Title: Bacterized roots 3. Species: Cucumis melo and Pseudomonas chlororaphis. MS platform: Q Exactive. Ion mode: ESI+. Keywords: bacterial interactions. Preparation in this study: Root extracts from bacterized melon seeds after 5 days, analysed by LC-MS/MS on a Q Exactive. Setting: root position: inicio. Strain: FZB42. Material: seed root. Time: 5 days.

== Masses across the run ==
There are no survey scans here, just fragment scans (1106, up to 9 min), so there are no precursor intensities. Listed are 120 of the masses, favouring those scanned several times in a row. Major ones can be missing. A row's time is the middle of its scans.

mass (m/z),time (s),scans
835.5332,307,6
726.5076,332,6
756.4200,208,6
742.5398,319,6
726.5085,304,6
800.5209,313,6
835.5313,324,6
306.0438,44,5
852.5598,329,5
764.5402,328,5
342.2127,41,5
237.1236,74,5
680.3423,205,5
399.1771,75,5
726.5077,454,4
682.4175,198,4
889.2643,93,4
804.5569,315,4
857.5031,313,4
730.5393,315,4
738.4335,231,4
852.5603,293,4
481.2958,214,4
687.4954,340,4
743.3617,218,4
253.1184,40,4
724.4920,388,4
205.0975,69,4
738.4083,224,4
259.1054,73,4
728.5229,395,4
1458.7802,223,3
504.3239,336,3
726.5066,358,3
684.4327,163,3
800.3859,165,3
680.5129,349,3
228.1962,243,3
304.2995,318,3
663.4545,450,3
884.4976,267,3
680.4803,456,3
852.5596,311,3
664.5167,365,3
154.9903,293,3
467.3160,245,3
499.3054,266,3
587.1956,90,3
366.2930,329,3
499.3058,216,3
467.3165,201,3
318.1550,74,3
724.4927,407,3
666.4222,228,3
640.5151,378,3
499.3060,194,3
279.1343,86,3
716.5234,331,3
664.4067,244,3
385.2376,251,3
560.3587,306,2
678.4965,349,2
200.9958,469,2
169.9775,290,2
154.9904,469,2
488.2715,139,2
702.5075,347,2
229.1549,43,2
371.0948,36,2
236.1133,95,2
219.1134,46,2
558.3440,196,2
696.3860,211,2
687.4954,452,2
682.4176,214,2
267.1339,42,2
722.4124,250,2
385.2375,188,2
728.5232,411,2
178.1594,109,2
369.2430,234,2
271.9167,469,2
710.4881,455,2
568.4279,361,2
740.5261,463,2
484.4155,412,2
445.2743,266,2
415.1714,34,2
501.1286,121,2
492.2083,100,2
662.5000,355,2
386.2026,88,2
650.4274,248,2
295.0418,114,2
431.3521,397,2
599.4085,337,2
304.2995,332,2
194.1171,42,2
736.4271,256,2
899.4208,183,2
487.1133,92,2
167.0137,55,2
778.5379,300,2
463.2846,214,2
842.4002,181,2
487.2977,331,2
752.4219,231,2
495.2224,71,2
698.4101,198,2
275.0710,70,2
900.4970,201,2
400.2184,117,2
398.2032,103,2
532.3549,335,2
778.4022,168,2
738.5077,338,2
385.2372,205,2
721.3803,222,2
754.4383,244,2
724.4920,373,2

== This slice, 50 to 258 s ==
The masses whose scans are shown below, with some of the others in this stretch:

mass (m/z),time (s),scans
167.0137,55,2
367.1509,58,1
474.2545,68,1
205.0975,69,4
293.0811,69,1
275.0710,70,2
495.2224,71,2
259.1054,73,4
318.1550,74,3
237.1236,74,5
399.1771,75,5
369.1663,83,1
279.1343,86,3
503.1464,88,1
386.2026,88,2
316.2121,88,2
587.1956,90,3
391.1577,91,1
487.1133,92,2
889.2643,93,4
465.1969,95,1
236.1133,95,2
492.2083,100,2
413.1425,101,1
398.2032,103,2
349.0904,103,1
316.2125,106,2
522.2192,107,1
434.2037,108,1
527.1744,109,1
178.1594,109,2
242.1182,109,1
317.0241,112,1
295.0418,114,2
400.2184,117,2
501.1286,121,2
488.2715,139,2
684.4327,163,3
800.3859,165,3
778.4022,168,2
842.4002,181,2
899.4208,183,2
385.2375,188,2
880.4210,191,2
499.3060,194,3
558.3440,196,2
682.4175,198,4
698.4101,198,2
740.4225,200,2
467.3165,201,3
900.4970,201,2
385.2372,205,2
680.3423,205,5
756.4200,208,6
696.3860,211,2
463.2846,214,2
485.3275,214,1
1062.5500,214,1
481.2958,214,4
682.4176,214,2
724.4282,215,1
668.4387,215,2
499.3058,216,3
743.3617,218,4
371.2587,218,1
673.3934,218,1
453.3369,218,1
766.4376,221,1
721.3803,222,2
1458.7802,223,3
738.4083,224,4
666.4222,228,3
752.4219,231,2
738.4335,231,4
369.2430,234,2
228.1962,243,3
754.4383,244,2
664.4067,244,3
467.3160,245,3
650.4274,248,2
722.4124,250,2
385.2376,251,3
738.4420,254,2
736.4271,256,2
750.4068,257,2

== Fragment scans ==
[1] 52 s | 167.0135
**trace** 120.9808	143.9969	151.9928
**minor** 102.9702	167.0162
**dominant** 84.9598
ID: Reads as inorganic or metal-containing ion. Confidence 0.80.

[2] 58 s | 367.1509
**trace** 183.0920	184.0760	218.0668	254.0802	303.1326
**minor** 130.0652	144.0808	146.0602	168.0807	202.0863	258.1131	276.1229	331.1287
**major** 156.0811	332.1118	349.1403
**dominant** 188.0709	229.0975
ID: Likely 1-beta-D-Glucopyranosyl-L-tryptophan, NC(Cc1cn(C2OC(CO)C(O)C(O)C2O)c2ccccc12)C(=O)O or a close isomer (C17H22N2O7, [M+H]+). Confidence 0.86.
Peak assignments: 130.0652: C9H8N+; 144.0808: C10H10N+; 146.0602: C9H8NO+; 156.0811: C11H10N+; 168.0807: C12H10N+; 183.0920: C12H11N2+; 184.0760: C12H10NO+; 188.0709: C11H10NO2+; 202.0863: C12H12NO2+; 218.0668: C8H12NO6+; 229.0975: C13H13N2O2+; 254.0802: C15H12NO3+; 258.1131: C15H16NO3+; 276.1229: C15H18NO4+ (C2H5NO3 lost); 303.1326: C16H19N2O4+ (CH2O2 + H2O lost); 331.1287: C17H19N2O5+ (2 H2O lost); 332.1118: C17H18NO6+ (H2O + NH3 lost); 349.1403: C17H21N2O6+ (H2O lost)

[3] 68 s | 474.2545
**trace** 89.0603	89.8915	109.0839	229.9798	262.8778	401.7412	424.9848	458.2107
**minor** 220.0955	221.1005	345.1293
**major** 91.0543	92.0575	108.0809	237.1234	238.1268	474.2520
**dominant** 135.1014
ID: By mass alone: 135.1014 C6H15O3+, 108.0809 C7H10N+, 91.0543 C7H7+, 89.0603 C4H9O2+. Commonly read as 91.0543 (benzyl or tropylium), though other structures fit.

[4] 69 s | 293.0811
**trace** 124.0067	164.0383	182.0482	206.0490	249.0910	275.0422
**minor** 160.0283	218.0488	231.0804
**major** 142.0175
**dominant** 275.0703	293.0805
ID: Reads as calcium adduct ion (CaC12H17N2O4+). Confidence 0.71.

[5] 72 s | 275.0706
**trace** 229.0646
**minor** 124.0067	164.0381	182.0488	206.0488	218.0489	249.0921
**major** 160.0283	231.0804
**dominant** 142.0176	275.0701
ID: Reads as calcium adduct ion (CaC12H15N2O3+). Confidence 0.83.

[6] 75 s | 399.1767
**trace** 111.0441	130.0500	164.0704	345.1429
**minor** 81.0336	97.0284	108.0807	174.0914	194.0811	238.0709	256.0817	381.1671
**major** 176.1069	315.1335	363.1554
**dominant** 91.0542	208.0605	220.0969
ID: Reads as metal adduct ion. Confidence 0.61.

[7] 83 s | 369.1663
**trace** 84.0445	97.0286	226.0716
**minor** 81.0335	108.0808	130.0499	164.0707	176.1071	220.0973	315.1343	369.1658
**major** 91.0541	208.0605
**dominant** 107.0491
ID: C17H25N2O7+; most likely C17H24N2O7 as [M+H]+. No structure assigned. Confidence 0.86.
Peak assignments: 81.0335: C5H5O+; 84.0445: C4H6NO+; 91.0541: C7H7+; 97.0286: C5H5O2+; 107.0491: C7H7O+; 108.0808: C7H10N+; 130.0499: C5H8NO3+; 164.0707: C9H10NO2+; 176.1071: C11H14NO+; 208.0605: C10H10NO4+; 220.0973: C12H14NO3+; 226.0716: C10H12NO5+; 315.1343: C17H19N2O4+ (3 H2O lost); 369.1658: precursor

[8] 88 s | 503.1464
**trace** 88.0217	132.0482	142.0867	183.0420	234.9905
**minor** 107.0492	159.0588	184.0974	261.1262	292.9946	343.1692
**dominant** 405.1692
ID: C17H32N2O11PS+; most likely C17H31N2O11PS as [M+H]+. No structure assigned. Confidence 0.86. Likely class: Carboxylic acids and derivatives.
Ranked candidates for C17H31N2O11PS [M+H]+: 12% CC(O)(CC(=O)O)CC(=O)SCCNC(=O)CCNC(=O)C(O)C(C)(C)COP(=O)(O)O (in silico); 88% not listed
Peak assignments: 88.0217: C3H6NS+; 107.0492: C7H7O+; 132.0482: C5H10NOS+; 142.0867: C7H12NO2+; 159.0588: C6H11N2OS+; 183.0420: C5H12O5P+; 184.0974: C9H14NO3+; 405.1692: C17H29N2O7S+ (H3PO4 lost)

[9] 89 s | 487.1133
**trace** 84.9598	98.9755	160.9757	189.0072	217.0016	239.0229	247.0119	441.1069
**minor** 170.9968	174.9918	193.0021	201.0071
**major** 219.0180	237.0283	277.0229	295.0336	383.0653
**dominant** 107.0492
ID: Tentative formulas, best first: C18H23N4O10S+ 0.38. By mass alone: 107.0492 C7H7O+.

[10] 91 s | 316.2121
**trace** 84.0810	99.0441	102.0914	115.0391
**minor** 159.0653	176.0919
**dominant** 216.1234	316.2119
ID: [M+H]+ of C16H29NO5; best candidate, uncertain: COC(=O)CCC(=O)OCCN1C(C)(C)CC(O)CC1(C)C. Confidence 0.66.
Ranked candidates for C16H29NO5 [M+H]+: 66% COC(=O)CCC(=O)OCCN1C(C)(C)CC(O)CC1(C)C; 6% C=C(CC(=O)OC)OOCCN1C(C)(C)CC(O)CC1(C)C; 3% COC(=O)CCC(=O)OCCN1C(C)(C)CCC(O)C1(C)C; 25% not listed
Peak assignments: 84.0810: C5H10N+; 99.0441: C5H7O2+; 102.0914: C5H12NO+; 115.0391: C5H7O3+; 159.0653: C7H11O4+; 176.0919: C7H14NO4+; 216.1234: C10H18NO4+; 316.2119: precursor

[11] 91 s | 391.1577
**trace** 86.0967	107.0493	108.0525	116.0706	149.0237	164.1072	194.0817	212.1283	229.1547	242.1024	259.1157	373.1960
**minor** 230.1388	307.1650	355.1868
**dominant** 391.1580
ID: Composition C15H28NaO10+; not identified further. Another ion of the same compound would help confirm this.

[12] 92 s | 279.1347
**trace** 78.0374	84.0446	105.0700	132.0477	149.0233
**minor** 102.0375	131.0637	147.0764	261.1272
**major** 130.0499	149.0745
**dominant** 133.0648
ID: By mass alone: 147.0764 C5H11N2O3+, 130.0499 C5H8NO3+, 105.0700 C8H9+, 84.0446 C4H6NO+.

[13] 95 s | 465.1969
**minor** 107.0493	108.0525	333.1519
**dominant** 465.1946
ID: Ion formula probably C18H34NaO12+. Another ion of the same compound would help confirm this. Confidence 0.62.
Peak assignments: 107.0493: C7H7O+; 333.1519: C13H26NaO8+; 465.1946: precursor

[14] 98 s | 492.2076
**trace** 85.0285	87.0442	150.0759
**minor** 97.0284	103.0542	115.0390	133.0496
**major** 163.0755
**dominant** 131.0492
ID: C21H34NO12+; most likely C21H30O12 as [M+NH4]+. No structure assigned. Confidence 1.00.
Ranked candidates for C21H30O12 [M+NH4]+: 6% COc1cc(C=CCO)ccc1OC1OC(CO)C(O)C(OC2OCC(O)(CO)C2O)C1O; 4% COc1cc(C=CCOC2OC(COC3OCC(O)(CO)C3O)C(O)C(O)C2O)ccc1O; 4% COc1cc(C=CCO)ccc1OC1OC(COC2OCC(O)(CO)C2O)C(O)C(O)C1O; 86% not listed
Peak assignments: 85.0285: C4H5O2+; 87.0442: C4H7O2+; 97.0284: C5H5O2+; 103.0542: C8H7+; 115.0390: C5H7O3+; 131.0492: C9H7O+; 133.0496: C5H9O4+; 150.0759: C5H12NO4+; 163.0755: C10H11O2+

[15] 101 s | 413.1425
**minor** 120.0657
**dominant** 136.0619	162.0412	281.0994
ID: Likely N6-Threonylcarbamoyladenosine, CC(O)C(NC(=O)Nc1ncnc2c1ncn2C1OC(CO)C(O)C1O)C(=O)O (C15H20N6O8, [M+H]+). Confidence 0.76. Likely class: Purine nucleosides.
Ranked candidates for C15H20N6O8 [M+H]+: 76% N6-Threonylcarbamoyladenosine, CC(O)C(NC(=O)Nc1ncnc2c1ncn2C1OC(CO)C(O)C1O)C(=O)O; 24% not listed
Peak assignments: 120.0657: C4H10NO3+; 136.0619: C5H6N5+ protonated adenine; 162.0412: C6H4N5O+; 281.0994: C10H13N6O4+

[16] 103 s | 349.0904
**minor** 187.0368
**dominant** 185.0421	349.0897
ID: [M+Na]+ of C15H18O8; a weak lead is Coumaroyl Hexoside, O=C(C=Cc1ccc(O)cc1)OC1OC(CO)C(O)C(O)C1O or something close to it. Confidence 0.61.
Peak assignments: 185.0421: C6H10NaO5+; 187.0368: C9H8NaO3+; 349.0897: precursor

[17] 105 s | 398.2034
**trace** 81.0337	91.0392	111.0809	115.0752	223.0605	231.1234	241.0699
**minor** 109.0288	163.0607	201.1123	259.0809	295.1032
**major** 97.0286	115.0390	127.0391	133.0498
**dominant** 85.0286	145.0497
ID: [M+NH4]+ of C16H28O10; a weak lead is C=C(C)CCOC1OC(COC2OCC(O)C(O)C2O)C(O)C(O)C1O or something close to it. Confidence 0.52. Likely class: Fatty Acyls.
Ranked candidates for C16H28O10 [M+NH4]+: 8% C=C(C)CCOC1OC(COC2OCC(O)C(O)C2O)C(O)C(O)C1O; 5% C=C(C)CCOC1OC(COC2OC(CO)C(O)C2O)C(O)C(O)C1O; 5% CCC=CCOC1OC(COC2OCC(O)C(O)C2O)C(O)C(O)C1O; 82% not listed
Peak assignments: 81.0337: C5H5O+; 85.0286: C4H5O2+; 91.0392: C3H7O3+; 97.0286: C5H5O2+; 109.0288: C6H5O2+; 111.0809: C7H11O+; 115.0390: C5H7O3+; 115.0752: C6H11O2+; 127.0391: C6H7O3+; 133.0498: C5H9O4+; 145.0497: C6H9O4+; 163.0607: C6H11O5+; 201.1123: C10H17O4+; 231.1234: C11H19O5+; 295.1032: C11H19O9+

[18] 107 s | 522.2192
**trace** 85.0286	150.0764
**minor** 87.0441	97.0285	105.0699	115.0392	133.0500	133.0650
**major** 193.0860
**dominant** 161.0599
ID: C22H36NO13+; most likely C22H32O13 as [M+NH4]+. No structure assigned. Confidence 1.00. Likely class: Organooxygen compounds.
Ranked candidates for C22H32O13 [M+NH4]+: 28% Tinosinen, COc1cc(C=CCO)cc(OC)c1OC1OC(CO)C(O)C(OC2OCC(O)(CO)C2O)C1O; 19% COc1cc(C=CCO)cc(OC)c1OC1OC(CO)C(O)C(O)C1OC1OCC(O)(CO)C1O; 5% COc1cc(C=CCO)cc(OC2OC(CO)C(O)C(O)C2OC2OCC(O)(CO)C2O)c1OC; 5% COc1cc(C=CCO)cc(OC)c1OC1OCC(O)(COC2OC(CO)C(O)C(O)C2O)C1O; 5% COc1cc(C=CCO)cc(OC)c1OC1OC(COC2OCC(O)(CO)C2O)C(O)C(O)C1O; 38% not listed
Peak assignments: 85.0286: C4H5O2+; 87.0441: C4H7O2+; 97.0285: C5H5O2+; 105.0699: C8H9+; 115.0392: C5H7O3+; 133.0500: C5H9O4+; 133.0650: C9H9O+; 150.0764: C5H12NO4+; 161.0599: C10H9O2+; 193.0860: C11H13O3+

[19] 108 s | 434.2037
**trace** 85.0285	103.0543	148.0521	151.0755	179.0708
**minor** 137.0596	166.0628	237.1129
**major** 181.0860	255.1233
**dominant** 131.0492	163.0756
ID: [M+NH4]+ of C19H28O10; a weak lead is COc1cc(C=CCO)ccc1OC(CO)COC1OC(CO)C(O)C(O)C1O or something close to it. Confidence 0.52.
Ranked candidates for C19H28O10 [M+NH4]+: 28% COc1cc(C=CCO)ccc1OC(CO)COC1OC(CO)C(O)C(O)C1O; 13% COc1cc(C=CCOC(CO)COC2OC(CO)C(O)C(O)C2O)ccc1O; 59% not listed
Peak assignments: 85.0285: C4H5O2+; 103.0543: C8H7+; 131.0492: C9H7O+; 137.0596: C8H9O2+; 151.0755: C9H11O2+; 163.0756: C10H11O2+; 166.0628: C9H10O3+•; 179.0708: C10H11O3+; 181.0860: C10H13O3+; 237.1129: C13H17O4+; 255.1233: C13H19O5+

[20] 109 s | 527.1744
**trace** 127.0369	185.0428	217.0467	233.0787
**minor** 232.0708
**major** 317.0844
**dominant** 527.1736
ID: Comes out with scan 18, and together they fit one molecule, C22H32O13, as [M+NH4]+ there and [M+Na]+ here. [M+Na]+ of C22H32O13; a weak lead is COc1cc(C=CCO)cc(OC)c1OC1OC(CO)C(O)C(O)C1OC1OCC(O)(CO)C1O or something close to it. Confidence 0.51. Likely class: Organooxygen compounds.
Ranked candidates for C22H32O13 [M+Na]+: 19% COc1cc(C=CCO)cc(OC)c1OC1OC(CO)C(O)C(O)C1OC1OCC(O)(CO)C1O; 16% Tinosinen, COc1cc(C=CCO)cc(OC)c1OC1OC(CO)C(O)C(OC2OCC(O)(CO)C2O)C1O; 4% COc1cc(C=CCO)cc(OC)c1OC1OC(CO)C(O)C(OC2OCC(O)(OC)C2O)C1O; 61% not listed
Peak assignments: 127.0369: C4H8NaO3+; 185.0428: C6H10NaO5+; 217.0467: C10H10NaO4+; 232.0708: C11H13NaO4+•; 233.0787: C11H14NaO4+; 317.0844: C11H18NaO9+; 527.1736: precursor

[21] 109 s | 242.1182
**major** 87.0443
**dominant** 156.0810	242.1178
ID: C15H16NO2+; most likely C15H16NO2 as [M]+. No structure assigned. Confidence 0.88. Likely class: Pyridines and derivatives.
Ranked candidates for C15H16NO2 [M]+: 22% O=C(O)CCC[n+]1ccc(-c2ccccc2)cc1 (in silico); 78% not listed
Peak assignments: 87.0443: C4H7O2+; 156.0810: C11H10N+ (C4H6O2 lost); 242.1178: precursor

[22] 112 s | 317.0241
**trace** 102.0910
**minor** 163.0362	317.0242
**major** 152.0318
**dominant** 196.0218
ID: Ion formula probably C9H14N2NaO5S2+. Confidence 0.73. Likely class: Carboxylic acids and derivatives.
Peak assignments: 102.0910: C5H12NO+; 152.0318: C5H7NNaO3+; 317.0242: precursor

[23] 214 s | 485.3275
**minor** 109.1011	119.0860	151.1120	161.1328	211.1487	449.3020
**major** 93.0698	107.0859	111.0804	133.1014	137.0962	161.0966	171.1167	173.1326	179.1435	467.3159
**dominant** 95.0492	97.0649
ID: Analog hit: 3-Epi-Isocucurbitacin D | CC(C)(O)C=CC(=O)C(C)(O)C1C(O)CC2(C)C3CC=C4C(CC(=O)C(O)C4(C)C)C3(C)C(=O)CC12C | [M+H-H2O]+ | delta -13.9793 | +H2 -O. 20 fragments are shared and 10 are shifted. Ion formula C30H45O5+. The formula is firmer than the structure.
Peak assignments: 93.0698: C7H9+; 95.0492: C6H7O+; 97.0649: C6H9O+; 107.0859: C8H11+; 109.1011: C8H13+; 111.0804: C7H11O+; 119.0860: C9H11+; 133.1014: C10H13+; 137.0962: C9H13O+; 151.1120: C10H15O+; 161.0966: C11H13O+; 161.1328: C12H17+; 171.1167: C13H15+; 173.1326: C13H17+; 467.3159: C30H43O4+ (H2O lost)

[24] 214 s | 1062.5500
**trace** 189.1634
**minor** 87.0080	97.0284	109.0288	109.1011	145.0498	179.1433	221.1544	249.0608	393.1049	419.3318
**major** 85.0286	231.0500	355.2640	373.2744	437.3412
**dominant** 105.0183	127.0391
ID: C51H84NO22+; most likely C51H80O22 as [M+NH4]+. No structure assigned. Confidence 0.97. Likely class: Prenol lipids.
Peak assignments: 85.0286: C4H5O2+; 87.0080: C3H3O3+; 97.0284: C5H5O2+; 105.0183: C3H5O4+; 109.0288: C6H5O2+; 109.1011: C8H13+; 127.0391: C6H7O3+; 145.0498: C6H9O4+; 179.1433: C12H19O+; 189.1634: C14H21+; 221.1544: C14H21O2+; 231.0500: C9H11O7+; 249.0608: C9H13O8+; 355.2640: C24H35O2+; 373.2744: C24H37O3+; 419.3318: C30H43O+; 437.3412: C30H45O2+

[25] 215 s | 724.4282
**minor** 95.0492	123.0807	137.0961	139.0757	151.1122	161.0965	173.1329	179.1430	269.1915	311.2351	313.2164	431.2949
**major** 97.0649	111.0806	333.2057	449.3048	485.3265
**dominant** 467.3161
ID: C38H62NO12+; most likely C38H58O12 as [M+NH4]+. No structure assigned. Confidence 1.00. Likely class: Steroids and steroid derivatives.
Ranked candidates for C38H58O12 [M+NH4]+: 7% CC(=O)OC(C)(C)C=CC(=O)C(C)(O)C1CCC2(C)C3CC=C4C(CC(OC5OC(CO)C(O)C(O)C5O)C(O)C4(C)C)C3(C)C(=O)CC12C; 4% CC(=O)OC(C)(C)C=CC(=O)C(C)(O)C1C(O)CC2(C)C3CC=C4C(CC(OC5OC(CO)C(O)C(O)C5O)C(=O)C4(C)C)C3(C)CCC12C (in silico); 3% CC(=O)OC(C)(C)C=CC(=O)C(C)(O)C1C(O)CC2(C)C3CC=C4C(CCC(OC5OC(CO)C(O)C(O)C5O)C4(C)C)C3(C)C(=O)CC12C (in silico); 86% not listed
Peak assignments: 95.0492: C6H7O+; 97.0649: C6H9O+; 111.0806: C7H11O+; 123.0807: C8H11O+; 137.0961: C9H13O+; 139.0757: C8H11O2+; 151.1122: C10H15O+; 161.0965: C11H13O+; 173.1329: C13H17+; 179.1430: C12H19O+; 269.1915: C19H25O+; 313.2164: C21H29O2+; 333.2057: C20H29O4+; 467.3161: C30H43O4+; 485.3265: C30H45O5+

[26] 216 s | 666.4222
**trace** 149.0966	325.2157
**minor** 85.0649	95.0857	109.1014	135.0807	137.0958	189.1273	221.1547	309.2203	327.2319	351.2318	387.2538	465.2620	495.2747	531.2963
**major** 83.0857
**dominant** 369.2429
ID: C36H60NO10+; most likely C36H56O10 as [M+NH4]+. No structure assigned. Confidence 0.99. Likely class: Steroids and steroid derivatives.
Peak assignments: 83.0857: C6H11+; 85.0649: C5H9O+; 95.0857: C7H11+; 109.1014: C8H13+; 135.0807: C9H11O+; 137.0958: C9H13O+; 149.0966: C10H13O+; 189.1273: C13H17O+; 221.1547: C14H21O2+; 309.2203: C22H29O+; 325.2157: C22H29O2+; 327.2319: C22H31O2+; 351.2318: C24H31O2+; 369.2429: C24H33O3+; 387.2538: C24H35O4+

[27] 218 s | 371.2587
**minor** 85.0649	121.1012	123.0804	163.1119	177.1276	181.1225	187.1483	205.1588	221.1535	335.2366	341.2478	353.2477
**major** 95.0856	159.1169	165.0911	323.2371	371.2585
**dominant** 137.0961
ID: Composition C24H35O3+; not identified further. Confidence 1.00. Likely class: Steroids and steroid derivatives.
Peak assignments: 85.0649: C5H9O+; 95.0856: C7H11+; 123.0804: C8H11O+; 137.0961: C9H13O+; 159.1169: C12H15+; 163.1119: C11H15O+; 165.0911: C10H13O2+; 177.1276: C12H17O+; 181.1225: C11H17O2+; 187.1483: C14H19+; 205.1588: C14H21O+; 221.1535: C14H21O2+; 323.2371: C23H31O+ (CH4O2 lost); 335.2366: C24H31O+ (2 H2O lost); 341.2478: C23H33O2+ (CH2O lost); 353.2477: C24H33O2+ (H2O lost); 371.2585: precursor

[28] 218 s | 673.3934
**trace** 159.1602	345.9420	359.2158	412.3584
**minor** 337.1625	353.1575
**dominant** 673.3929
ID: C36H58NaO10+; most likely C36H58O10 as [M+Na]+. No structure assigned. Confidence 0.96. Likely class: Steroids and steroid derivatives.
Peak assignments: 337.1625: C16H26NaO6+; 353.1575: C16H26NaO7+; 673.3929: precursor

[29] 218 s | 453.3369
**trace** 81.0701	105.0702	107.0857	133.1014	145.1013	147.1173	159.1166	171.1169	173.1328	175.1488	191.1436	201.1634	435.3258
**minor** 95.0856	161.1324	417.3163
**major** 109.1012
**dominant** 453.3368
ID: Composition C30H45O3+; not identified further. Confidence 1.00.
Peak assignments: 81.0701: C6H9+; 95.0856: C7H11+; 105.0702: C8H9+; 107.0857: C8H11+; 109.1012: C8H13+; 133.1014: C10H13+; 145.1013: C11H13+; 147.1173: C11H15+; 159.1166: C12H15+; 161.1324: C12H17+; 171.1169: C13H15+; 173.1328: C13H17+; 175.1488: C13H19+; 191.1436: C13H19O+; 201.1634: C15H21+; 417.3163: C30H41O+ (2 H2O lost); 435.3258: C30H43O2+ (H2O lost); 453.3368: precursor

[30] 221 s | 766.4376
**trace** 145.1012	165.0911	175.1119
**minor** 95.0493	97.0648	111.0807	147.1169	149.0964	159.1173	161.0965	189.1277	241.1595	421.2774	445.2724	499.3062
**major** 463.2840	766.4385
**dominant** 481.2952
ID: Level 3: related to the [M+NH4]+ ion of Cucurbitacin B 2-O-beta-D-glucoside, CC(=O)OC(C)(C)C=CC(=O)C(C)(O)C1C(O)CC2(C)C3CC=C4C(CC(OC5OC(CO)C(O)C(O)C5O)C(=O)C4(C)C)C3(C)C(=O)CC12C, with +C2H4 (+28.0313 Da). 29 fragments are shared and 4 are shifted. So [M+NH4]+ of C40H60O13. The link is tentative.
Peak assignments: 95.0493: C6H7O+; 97.0648: C6H9O+; 111.0807: C7H11O+; 145.1012: C11H13+; 147.1169: C11H15+; 149.0964: C10H13O+; 159.1173: C12H15+; 161.0965: C11H13O+; 175.1119: C12H15O+; 189.1277: C13H17O+; 241.1595: C17H21O+; 421.2774: C31H35N+•; 481.2952: C30H41O5+; 499.3062: C30H43O6+; 766.4385: precursor

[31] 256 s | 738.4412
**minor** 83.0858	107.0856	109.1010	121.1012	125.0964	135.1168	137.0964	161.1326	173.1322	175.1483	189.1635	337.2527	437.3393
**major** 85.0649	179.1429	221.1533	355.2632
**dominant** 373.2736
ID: Tentative formulas, best first: C39H64NO12+ 0.21; C32H69NO15P+ 0.09. By mass alone: 173.1322 C13H17+, 161.1326 C12H17+, 137.0964 C9H13O+, 135.1168 C10H15+, 125.0964 C8H13O+, 109.1010 C8H13+, 107.0856 C8H11+, 85.0649 C5H9O+, 83.0858 C6H11+.

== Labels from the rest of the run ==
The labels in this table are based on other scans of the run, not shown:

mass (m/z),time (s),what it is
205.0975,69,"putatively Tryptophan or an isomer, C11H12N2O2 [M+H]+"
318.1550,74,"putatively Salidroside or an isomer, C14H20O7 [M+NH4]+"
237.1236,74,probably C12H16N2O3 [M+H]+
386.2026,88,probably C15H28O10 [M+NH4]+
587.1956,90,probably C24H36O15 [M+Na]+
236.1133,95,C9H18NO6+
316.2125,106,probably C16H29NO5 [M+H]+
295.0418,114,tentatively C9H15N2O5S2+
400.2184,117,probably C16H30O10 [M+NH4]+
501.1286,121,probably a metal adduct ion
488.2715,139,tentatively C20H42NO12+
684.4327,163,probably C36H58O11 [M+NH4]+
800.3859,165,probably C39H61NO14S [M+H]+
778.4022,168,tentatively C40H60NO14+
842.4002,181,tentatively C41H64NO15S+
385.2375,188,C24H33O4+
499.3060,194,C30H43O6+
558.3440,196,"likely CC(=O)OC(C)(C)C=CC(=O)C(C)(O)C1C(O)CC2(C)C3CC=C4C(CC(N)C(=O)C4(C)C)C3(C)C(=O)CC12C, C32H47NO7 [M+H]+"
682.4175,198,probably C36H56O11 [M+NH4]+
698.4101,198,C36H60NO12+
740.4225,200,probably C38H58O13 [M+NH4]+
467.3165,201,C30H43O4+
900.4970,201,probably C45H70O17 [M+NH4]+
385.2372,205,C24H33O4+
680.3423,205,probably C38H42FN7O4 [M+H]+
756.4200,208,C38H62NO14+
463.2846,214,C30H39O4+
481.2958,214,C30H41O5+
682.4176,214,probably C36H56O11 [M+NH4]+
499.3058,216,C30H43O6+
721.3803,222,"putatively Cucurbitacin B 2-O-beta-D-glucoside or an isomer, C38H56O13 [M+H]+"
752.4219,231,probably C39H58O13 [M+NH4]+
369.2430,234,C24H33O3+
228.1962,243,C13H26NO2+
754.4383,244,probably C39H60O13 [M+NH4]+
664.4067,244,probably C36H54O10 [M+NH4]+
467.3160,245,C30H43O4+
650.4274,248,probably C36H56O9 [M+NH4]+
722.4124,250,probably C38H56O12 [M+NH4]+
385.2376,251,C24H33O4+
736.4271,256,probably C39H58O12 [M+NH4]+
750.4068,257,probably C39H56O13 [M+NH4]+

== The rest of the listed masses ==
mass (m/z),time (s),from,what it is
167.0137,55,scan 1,probably an inorganic or metal-containing ion
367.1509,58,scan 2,"likely 1-beta-D-Glucopyranosyl-L-tryptophan or an isomer, C17H22N2O7 [M+H]+"
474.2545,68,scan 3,unassigned
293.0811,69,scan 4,probably a calcium adduct ion
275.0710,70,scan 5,probably a calcium adduct ion
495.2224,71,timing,probably [2M+Na]+ of the molecule that gives 237.1236 (C12H16N2O3)
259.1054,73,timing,probably [M+Na]+ of the molecule that gives 237.1236 (C12H16N2O3)
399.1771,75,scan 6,probably a metal adduct ion
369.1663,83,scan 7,probably C17H24N2O7 [M+H]+
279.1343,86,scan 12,unassigned
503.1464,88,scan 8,probably C17H31N2O11PS [M+H]+
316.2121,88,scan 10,"tentatively COC(=O)CCC(=O)OCCN1C(C)(C)CC(O)CC1(C)C, C16H29NO5 [M+H]+, usually a lab contaminant"
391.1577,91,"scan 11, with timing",probably [M+Na]+ of the molecule that gives 386.2026 (C15H28O10)
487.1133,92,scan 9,unassigned
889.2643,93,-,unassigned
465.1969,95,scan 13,tentatively C18H34NaO12+
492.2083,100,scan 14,probably C21H30O12 [M+NH4]+
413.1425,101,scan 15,"likely N6-Threonylcarbamoyladenosine, C15H20N6O8 [M+H]+"
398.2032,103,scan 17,"tentatively C=C(C)CCOC1OC(COC2OCC(O)C(O)C2O)C(O)C(O)C1O or an isomer, C16H28O10 [M+NH4]+"
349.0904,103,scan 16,"tentatively Coumaroyl Hexoside or an isomer, C15H18O8 [M+Na]+"
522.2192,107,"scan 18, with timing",probably [M+NH4]+ of the molecule that gives 527.1744 (C22H32O13)
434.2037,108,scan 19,"tentatively COc1cc(C=CCO)ccc1OC(CO)COC1OC(CO)C(O)C(O)C1O or an isomer, C19H28O10 [M+NH4]+"
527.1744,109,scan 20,"tentatively COc1cc(C=CCO)cc(OC)c1OC1OC(CO)C(O)C(O)C1OC1OCC(O)(CO)C1O or an isomer, C22H32O13 [M+Na]+"
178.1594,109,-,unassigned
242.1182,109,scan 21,probably C15H16NO2 [M]+
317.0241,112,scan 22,tentatively C9H14N2NaO5S2+
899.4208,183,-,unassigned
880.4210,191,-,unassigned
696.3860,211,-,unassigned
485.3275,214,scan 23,C30H45O5+
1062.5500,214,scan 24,probably C51H80O22 [M+NH4]+
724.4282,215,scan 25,probably C38H58O12 [M+NH4]+
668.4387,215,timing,probably [M+NH4]+ of the molecule that gives 673.3934 (C36H58O10)
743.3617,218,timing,probably [M+Na]+ of the molecule that gives 721.3803 (putatively Cucurbitacin B 2-O-beta-D-glucoside or an isomer)
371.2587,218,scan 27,C24H35O3+
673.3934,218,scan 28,probably C36H58O10 [M+Na]+
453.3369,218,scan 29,C30H45O3+
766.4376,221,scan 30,probably C40H60O13 [M+NH4]+
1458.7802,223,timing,probably [2M+NH4]+ of the molecule that gives 721.3803 (putatively Cucurbitacin B 2-O-beta-D-glucoside or an isomer)
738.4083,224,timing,probably [M+NH4]+ of the molecule that gives 721.3803 (putatively Cucurbitacin B 2-O-beta-D-glucoside or an isomer)
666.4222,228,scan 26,probably C36H56O10 [M+NH4]+
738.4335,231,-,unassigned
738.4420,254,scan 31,unassigned

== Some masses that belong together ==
- At 74 s, 3 masses probably come from one molecule, C12H16N2O3: 237.1236 [M+H]+, 259.1054 [M+Na]+ and 495.2224 [2M+Na]+.
- At 88 s, 2 masses probably come from one molecule, C15H28O10: 386.2026 [M+NH4]+ and 391.1577 [M+Na]+.
- At 109 s, 2 masses probably come from one molecule, tentatively COc1cc(C=CCO)cc(OC)c1OC1OC(CO)C(O)C(O)C1OC1OCC(O)(CO)C1O or an isomer (C22H32O13): 527.1744 [M+Na]+ and 522.2192 [M+NH4]+.
- At 218 s, 2 masses probably come from one molecule, C36H58O10: 673.3934 [M+Na]+ and 668.4387 [M+NH4]+.
- At 222 s, 4 masses probably come from one molecule, putatively Cucurbitacin B 2-O-beta-D-glucoside or an isomer (C38H56O13): 721.3803 [M+H]+, 743.3617 [M+Na]+, 738.4083 [M+NH4]+ and 1458.7802 [2M+NH4]+.